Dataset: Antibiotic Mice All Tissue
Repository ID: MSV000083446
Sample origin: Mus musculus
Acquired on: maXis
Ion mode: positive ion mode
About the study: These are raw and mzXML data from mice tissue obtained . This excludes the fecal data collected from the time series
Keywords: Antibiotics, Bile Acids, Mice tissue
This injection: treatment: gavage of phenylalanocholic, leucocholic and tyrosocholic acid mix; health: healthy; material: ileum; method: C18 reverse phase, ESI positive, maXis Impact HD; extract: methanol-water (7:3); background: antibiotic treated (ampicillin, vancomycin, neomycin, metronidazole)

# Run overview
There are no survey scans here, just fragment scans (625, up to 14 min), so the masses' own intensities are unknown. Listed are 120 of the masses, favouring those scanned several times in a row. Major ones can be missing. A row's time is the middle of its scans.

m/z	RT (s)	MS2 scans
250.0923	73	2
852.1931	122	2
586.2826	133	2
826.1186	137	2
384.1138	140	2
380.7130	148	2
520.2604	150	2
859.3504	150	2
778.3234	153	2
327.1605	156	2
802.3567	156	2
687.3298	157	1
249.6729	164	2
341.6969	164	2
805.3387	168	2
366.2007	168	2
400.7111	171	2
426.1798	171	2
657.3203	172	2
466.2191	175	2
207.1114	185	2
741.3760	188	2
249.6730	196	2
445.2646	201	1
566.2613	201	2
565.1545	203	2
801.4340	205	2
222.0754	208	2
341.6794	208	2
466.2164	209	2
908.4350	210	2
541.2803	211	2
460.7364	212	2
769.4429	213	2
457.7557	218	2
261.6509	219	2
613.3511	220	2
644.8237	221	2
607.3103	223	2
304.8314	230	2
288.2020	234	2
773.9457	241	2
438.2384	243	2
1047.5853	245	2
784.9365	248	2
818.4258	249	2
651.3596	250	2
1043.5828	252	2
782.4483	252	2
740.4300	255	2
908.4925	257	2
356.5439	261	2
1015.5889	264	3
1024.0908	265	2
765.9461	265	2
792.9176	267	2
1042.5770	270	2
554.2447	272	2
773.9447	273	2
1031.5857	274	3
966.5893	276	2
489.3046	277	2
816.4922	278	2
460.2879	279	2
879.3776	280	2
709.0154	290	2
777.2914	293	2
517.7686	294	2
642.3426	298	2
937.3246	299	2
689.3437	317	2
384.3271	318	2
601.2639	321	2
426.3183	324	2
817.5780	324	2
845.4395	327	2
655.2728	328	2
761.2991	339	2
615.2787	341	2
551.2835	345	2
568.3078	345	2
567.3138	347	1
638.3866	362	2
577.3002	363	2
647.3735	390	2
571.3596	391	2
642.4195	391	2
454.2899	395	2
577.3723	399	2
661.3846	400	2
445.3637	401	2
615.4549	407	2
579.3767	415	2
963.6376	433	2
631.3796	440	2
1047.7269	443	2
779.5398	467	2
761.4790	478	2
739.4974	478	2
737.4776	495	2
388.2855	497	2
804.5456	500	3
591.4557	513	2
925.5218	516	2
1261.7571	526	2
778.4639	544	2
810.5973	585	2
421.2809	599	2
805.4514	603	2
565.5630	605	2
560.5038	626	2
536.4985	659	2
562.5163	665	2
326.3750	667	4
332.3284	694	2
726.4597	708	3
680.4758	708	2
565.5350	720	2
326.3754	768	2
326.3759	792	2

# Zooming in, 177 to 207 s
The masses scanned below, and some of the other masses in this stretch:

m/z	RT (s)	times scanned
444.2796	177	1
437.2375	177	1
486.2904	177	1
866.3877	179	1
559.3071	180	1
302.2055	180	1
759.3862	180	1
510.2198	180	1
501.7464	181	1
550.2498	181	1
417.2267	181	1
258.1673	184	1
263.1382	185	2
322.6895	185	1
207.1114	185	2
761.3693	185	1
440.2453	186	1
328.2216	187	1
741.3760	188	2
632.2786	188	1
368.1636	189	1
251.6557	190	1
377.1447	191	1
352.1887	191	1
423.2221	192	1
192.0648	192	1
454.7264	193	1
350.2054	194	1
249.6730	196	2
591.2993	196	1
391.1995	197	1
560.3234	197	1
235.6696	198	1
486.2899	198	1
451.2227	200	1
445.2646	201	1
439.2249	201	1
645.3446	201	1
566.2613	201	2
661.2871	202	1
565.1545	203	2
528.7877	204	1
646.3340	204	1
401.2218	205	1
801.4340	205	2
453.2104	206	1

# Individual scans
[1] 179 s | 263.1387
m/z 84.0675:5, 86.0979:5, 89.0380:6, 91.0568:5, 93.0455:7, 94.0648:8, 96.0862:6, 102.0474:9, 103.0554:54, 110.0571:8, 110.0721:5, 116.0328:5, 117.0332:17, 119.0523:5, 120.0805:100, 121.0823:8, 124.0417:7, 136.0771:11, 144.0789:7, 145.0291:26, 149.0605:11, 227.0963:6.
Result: C14H19N2O3+; most likely C14H18N2O3 as [M+H]+. No structure assigned. Estimated probability 0.80.
Peak assignments: 89.0380 = C7H5+ (C7H14N2O3 lost); 93.0455 = C5H5N2+ (C9H14O3 lost); 94.0648 = C6H8N+ (C8H11NO3 lost); 116.0328 = C4H6NO3+ (C10H13N lost); 117.0332 = C8H5O+ (C6H14N2O2 lost); 120.0805 = C8H10N+ (C6H9NO3 lost); 144.0789 = C10H10N+ (C4H9NO3 lost); 145.0291 = C9H5O2+ (C5H14N2O lost); 149.0605 = C9H9O2+ (C5H10N2O lost)

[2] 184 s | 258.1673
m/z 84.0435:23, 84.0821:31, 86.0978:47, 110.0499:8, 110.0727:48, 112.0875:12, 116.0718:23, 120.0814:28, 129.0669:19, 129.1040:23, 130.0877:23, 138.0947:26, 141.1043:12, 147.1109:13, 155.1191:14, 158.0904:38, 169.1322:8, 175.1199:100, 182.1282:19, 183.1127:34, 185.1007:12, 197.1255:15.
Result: Not annotated.

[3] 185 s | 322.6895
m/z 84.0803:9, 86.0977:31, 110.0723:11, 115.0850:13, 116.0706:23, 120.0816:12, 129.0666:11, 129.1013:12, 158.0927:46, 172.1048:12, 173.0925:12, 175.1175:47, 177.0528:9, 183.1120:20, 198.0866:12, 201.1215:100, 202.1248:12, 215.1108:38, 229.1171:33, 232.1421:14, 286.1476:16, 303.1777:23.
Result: By mass alone: 116.0706 C5H10NO2+, 115.0850 C5H11N2O+, 84.0803 C5H10N+.

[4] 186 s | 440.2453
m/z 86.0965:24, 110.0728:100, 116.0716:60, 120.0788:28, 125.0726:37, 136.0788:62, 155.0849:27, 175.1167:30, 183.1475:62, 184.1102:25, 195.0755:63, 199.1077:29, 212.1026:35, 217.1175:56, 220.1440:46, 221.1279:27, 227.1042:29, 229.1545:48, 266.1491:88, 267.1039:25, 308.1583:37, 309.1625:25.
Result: By mass alone: 116.0716 C5H10NO2+, 86.0965 C5H12N+. Commonly read as 86.0965 (leucine or isoleucine immonium), though other structures fit.

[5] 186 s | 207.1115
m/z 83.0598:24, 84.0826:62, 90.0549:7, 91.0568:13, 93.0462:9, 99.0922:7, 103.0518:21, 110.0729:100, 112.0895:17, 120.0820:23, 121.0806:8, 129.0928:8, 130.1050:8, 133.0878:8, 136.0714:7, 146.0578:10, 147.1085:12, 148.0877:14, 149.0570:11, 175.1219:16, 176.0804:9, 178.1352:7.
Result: By mass alone: 99.0922 C5H11N2+, 90.0549 C3H8NO2+.

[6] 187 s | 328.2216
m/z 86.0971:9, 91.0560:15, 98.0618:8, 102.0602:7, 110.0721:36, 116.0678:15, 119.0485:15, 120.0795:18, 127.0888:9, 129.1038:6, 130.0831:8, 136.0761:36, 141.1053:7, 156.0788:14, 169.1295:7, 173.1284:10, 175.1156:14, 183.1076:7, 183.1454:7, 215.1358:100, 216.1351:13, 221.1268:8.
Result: Best ion formula, uncertain: C16H30N3O4+. This scan alone may not settle the call. Some main peaks are unassigned, so the spectrum may be mixed.

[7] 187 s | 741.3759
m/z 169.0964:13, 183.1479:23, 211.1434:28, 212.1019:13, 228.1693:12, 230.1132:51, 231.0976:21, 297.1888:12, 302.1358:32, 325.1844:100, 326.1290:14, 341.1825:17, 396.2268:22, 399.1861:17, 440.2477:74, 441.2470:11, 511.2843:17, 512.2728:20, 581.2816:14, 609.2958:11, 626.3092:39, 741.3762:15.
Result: Best ion formula, uncertain: C32H53N8O12+. Estimated probability 0.70.
Peak assignments: 169.0964 = C8H13N2O2+; 183.1479 = C10H19N2O+; 211.1434 = C11H19N2O2+; 212.1019 = C9H14N3O3+; 228.1693 = C11H22N3O2+; 741.3762 = C32H53N8O12+ (precursor)

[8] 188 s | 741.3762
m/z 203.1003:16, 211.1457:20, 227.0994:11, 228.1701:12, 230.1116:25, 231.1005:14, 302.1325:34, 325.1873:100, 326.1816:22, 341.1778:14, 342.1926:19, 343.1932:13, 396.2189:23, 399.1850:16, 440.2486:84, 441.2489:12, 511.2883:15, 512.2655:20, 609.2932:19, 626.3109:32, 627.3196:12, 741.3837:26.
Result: Best ion formula, uncertain: C32H53N8O12+. Estimated probability 0.70.
Peak assignments: 211.1457 = C16H19+; 228.1701 = C11H22N3O2+; 230.1116 = C9H16N3O4+; 231.1005 = C14H15O3+; 741.3837 = C32H53N8O12+ (precursor)

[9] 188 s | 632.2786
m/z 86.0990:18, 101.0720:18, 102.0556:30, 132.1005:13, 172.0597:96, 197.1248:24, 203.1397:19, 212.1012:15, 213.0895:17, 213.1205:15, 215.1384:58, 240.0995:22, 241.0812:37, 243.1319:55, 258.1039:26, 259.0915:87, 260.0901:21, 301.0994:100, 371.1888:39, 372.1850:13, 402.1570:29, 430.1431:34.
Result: By mass alone: 102.0556 C4H8NO2+, 101.0720 C4H9N2O+.

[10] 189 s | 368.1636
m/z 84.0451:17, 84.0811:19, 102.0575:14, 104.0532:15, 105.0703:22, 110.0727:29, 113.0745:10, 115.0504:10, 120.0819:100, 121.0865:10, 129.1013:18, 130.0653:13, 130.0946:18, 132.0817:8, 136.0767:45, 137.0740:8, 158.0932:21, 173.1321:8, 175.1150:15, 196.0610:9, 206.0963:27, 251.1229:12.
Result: C17H26N3O4S+; most likely C17H25N3O4S as [M+H]+. No structure assigned. This scan alone may not settle the call. Estimated probability 0.86.
Peak assignments: 84.0451 = C4H6NO+; 84.0811 = C5H10N+; 104.0532 = C4H10NS+; 105.0703 = C8H9+; 115.0504 = C4H7N2O2+; 129.1013 = C6H13N2O+; 130.0653 = C9H8N+; 132.0817 = C9H10N+; 136.0767 = C8H10NO+; 137.0740 = C4H13N2OS+; 173.1321 = C13H17+ (C4H9N3O4S lost); 175.1150 = C9H19OS+ (C8H7N3O3 lost); 196.0610 = C9H10NO4+ (C8H16N2S lost)
Structure candidates for C17H25N3O4S [M+H]+, most likely first: 0.38 Met-Phe-Ala, CSCCC(N)C(=O)NC(Cc1ccccc1)C(=O)NC(C)C(=O)O; 0.62 other

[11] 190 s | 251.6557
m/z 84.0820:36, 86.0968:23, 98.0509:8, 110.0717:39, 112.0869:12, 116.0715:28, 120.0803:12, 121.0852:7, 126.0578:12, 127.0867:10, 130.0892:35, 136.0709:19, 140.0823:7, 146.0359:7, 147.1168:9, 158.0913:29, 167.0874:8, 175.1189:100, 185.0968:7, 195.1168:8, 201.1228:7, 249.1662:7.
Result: No confident match or formula.

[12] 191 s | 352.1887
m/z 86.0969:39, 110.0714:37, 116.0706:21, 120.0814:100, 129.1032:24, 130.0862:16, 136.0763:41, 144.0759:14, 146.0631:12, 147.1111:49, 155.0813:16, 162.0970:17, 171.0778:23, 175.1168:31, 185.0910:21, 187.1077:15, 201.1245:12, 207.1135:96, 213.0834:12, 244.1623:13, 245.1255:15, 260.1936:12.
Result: By mass alone: 147.1111 C6H15N2O2+, 129.1032 C6H13N2O+, 116.0706 C5H10NO2+, 86.0969 C5H12N+. Commonly read as 86.0969 (leucine or isoleucine immonium), though other structures fit.

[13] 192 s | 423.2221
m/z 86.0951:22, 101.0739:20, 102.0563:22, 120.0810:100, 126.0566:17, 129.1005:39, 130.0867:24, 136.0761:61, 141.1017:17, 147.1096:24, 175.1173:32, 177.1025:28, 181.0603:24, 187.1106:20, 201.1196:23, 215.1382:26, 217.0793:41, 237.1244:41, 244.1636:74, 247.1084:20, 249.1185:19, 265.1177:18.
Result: By mass alone: 120.0810 C8H10N+, 86.0951 C5H12N+. Commonly read as 120.0810 (phenylalanine immonium), 86.0951 (leucine or isoleucine immonium), though other structures fit.

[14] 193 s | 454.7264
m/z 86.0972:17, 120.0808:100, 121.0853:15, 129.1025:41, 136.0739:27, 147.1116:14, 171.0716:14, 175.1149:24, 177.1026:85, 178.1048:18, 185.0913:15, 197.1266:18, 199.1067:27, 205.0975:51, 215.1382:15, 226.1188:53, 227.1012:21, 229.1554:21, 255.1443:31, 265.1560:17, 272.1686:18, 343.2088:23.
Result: By mass alone: 120.0808 C8H10N+, 86.0972 C5H12N+. Commonly read as 120.0808 (phenylalanine immonium), 86.0972 (leucine or isoleucine immonium), though other structures fit.

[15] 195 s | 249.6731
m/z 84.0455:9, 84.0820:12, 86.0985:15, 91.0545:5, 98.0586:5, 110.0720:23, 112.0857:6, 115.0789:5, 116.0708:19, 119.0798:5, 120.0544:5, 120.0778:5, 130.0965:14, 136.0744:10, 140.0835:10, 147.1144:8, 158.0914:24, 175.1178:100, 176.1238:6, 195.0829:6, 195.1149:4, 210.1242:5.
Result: Unknown.

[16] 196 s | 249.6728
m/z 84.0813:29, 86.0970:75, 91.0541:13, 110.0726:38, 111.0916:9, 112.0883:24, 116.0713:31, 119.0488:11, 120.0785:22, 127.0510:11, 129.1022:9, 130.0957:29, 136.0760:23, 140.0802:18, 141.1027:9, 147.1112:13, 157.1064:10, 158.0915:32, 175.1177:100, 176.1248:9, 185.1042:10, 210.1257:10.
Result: No annotation.

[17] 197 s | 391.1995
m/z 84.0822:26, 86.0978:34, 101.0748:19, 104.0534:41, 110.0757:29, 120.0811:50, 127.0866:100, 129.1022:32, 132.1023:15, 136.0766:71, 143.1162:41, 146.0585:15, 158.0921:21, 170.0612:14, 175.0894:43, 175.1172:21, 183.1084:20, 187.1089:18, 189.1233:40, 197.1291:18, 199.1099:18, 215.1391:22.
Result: By mass alone: 120.0811 C8H10N+. Commonly read as 120.0811 (phenylalanine immonium), though other structures fit.

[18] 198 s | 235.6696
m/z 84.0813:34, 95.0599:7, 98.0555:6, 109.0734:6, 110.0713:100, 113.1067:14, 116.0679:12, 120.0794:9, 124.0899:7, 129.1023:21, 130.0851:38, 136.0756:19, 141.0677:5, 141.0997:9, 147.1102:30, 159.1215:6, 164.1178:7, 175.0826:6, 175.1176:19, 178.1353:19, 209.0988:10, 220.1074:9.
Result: Not annotated.

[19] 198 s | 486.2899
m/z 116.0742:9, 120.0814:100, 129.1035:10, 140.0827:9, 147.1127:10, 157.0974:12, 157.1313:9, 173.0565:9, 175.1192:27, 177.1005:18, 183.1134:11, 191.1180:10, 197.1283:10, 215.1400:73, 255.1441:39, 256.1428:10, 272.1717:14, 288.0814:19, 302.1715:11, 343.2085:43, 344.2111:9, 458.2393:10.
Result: Best ion formula, uncertain: C22H40N5O7+. Estimated probability 0.63.
Peak assignments: 120.0814 = C8H10N+; 147.1127 = C6H15N2O2+; 157.0974 = C7H13N2O2+; 173.0565 = C6H9N2O4+; 175.1192 = C6H15N4O2+; 183.1134 = C9H15N2O2+; 191.1180 = C11H15N2O+; 197.1283 = C10H17N2O2+; 215.1400 = C10H19N2O3+; 256.1428 = C15H18N3O+; 272.1717 = C11H22N5O3+; 288.0814 = C10H14N3O7+ (C12H26N2 lost); 302.1715 = C13H24N3O5+ (C9H16N2O2 lost)

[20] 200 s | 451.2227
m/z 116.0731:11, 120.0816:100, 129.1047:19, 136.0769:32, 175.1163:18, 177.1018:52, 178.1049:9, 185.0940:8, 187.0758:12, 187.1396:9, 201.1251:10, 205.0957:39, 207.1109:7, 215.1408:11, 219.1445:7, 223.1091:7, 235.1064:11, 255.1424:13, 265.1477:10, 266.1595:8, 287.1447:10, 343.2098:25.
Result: No annotation.

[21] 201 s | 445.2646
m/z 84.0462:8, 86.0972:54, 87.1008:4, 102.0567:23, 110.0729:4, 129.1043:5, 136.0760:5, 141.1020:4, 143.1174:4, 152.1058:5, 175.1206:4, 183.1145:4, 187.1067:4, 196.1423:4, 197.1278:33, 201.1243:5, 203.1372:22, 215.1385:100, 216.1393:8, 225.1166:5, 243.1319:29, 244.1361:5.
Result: C20H37N4O7+; most likely C20H36N4O7 as [M+H]+. No structure assigned. Estimated probability 0.80.
Peak assignments: 86.0972 = C5H12N+; 136.0760 = C8H10NO+; 141.1020 = C7H13N2O+; 143.1174 = C7H15N2O+; 152.1058 = C9H14NO+; 183.1145 = C14H15+; 187.1067 = C8H15N2O3+; 197.1278 = C10H17N2O2+; 201.1243 = C9H17N2O3+; 203.1372 = C9H19N2O3+; 215.1385 = C10H19N2O3+; 225.1166 = C6H17N4O5+; 243.1319 = C11H19N2O4+

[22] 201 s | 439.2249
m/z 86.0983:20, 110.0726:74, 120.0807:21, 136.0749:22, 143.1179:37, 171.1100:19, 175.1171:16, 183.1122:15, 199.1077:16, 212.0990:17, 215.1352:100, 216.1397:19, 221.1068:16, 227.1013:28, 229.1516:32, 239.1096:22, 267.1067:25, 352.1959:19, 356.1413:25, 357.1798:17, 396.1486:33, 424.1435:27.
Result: By mass alone: 120.0807 C8H10N+. Commonly read as 120.0807 (phenylalanine immonium), though other structures fit.

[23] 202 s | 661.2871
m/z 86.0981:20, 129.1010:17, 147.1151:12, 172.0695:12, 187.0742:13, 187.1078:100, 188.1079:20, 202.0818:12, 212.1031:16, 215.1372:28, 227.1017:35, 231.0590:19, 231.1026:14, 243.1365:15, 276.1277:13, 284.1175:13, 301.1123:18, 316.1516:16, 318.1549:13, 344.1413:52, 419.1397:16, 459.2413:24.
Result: By mass alone: 172.0695 C6H10N3O3+.

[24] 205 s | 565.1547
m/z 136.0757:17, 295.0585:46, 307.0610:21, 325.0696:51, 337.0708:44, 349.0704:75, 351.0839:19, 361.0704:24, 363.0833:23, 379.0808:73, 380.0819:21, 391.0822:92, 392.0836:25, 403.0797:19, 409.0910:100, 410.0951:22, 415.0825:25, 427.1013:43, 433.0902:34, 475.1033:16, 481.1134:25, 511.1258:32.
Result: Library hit: Isoschaftoside; C26H28O14; [M+H]+; O=c1cc(-c2ccc(O)cc2)oc2c(C3OC(CO)C(O)C(O)C3O)c(O)c(C3OCC(O)C(O)C3O)c(O)c12.
Peak assignments: 295.0585 = C17H11O5+; 307.0610 = C18H11O5+; 325.0696 = C18H13O6+; 337.0708 = C19H13O6+; 351.0839 = C20H15O6+; 391.0822 = C15H19O12+ (C11H10O2 lost); 403.0797 = C23H15O7+; 427.1013 = C22H19O9+ (C4H10O5 lost); 433.0902 = C24H17O8+; 481.1134 = C25H21O10+; 511.1258 = C26H23O11+ (3 H2O lost)

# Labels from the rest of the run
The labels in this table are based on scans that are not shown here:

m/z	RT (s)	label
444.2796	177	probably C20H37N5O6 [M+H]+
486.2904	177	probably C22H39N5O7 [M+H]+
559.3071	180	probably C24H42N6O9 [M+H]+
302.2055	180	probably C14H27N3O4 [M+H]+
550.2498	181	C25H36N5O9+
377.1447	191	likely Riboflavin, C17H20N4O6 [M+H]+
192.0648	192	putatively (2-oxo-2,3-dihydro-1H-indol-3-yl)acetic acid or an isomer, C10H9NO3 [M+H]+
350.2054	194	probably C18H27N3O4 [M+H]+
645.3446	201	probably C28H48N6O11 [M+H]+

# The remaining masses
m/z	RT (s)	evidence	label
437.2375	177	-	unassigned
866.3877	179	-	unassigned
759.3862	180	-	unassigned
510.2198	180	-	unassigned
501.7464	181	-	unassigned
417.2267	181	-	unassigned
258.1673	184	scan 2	unassigned
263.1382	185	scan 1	probably C14H18N2O3 [M+H]+
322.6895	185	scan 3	unassigned
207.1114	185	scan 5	unassigned
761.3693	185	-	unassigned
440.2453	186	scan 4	unassigned
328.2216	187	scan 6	tentatively C16H30N3O4+ (the spectrum may be mixed)
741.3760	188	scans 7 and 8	tentatively C32H53N8O12+
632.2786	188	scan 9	unassigned
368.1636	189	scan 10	probably C17H25N3O4S [M+H]+
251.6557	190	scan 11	unassigned
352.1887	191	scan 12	unassigned
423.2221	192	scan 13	unassigned
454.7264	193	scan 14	unassigned
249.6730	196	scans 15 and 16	unassigned
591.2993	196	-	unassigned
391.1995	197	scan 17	unassigned
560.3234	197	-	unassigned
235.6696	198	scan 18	unassigned
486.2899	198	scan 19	tentatively C22H40N5O7+
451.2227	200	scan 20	unassigned
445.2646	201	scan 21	probably C20H36N4O7 [M+H]+
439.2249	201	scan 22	unassigned
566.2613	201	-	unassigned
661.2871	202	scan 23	unassigned
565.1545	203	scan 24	putatively Isoschaftoside, C26H28O14 [M+H]+
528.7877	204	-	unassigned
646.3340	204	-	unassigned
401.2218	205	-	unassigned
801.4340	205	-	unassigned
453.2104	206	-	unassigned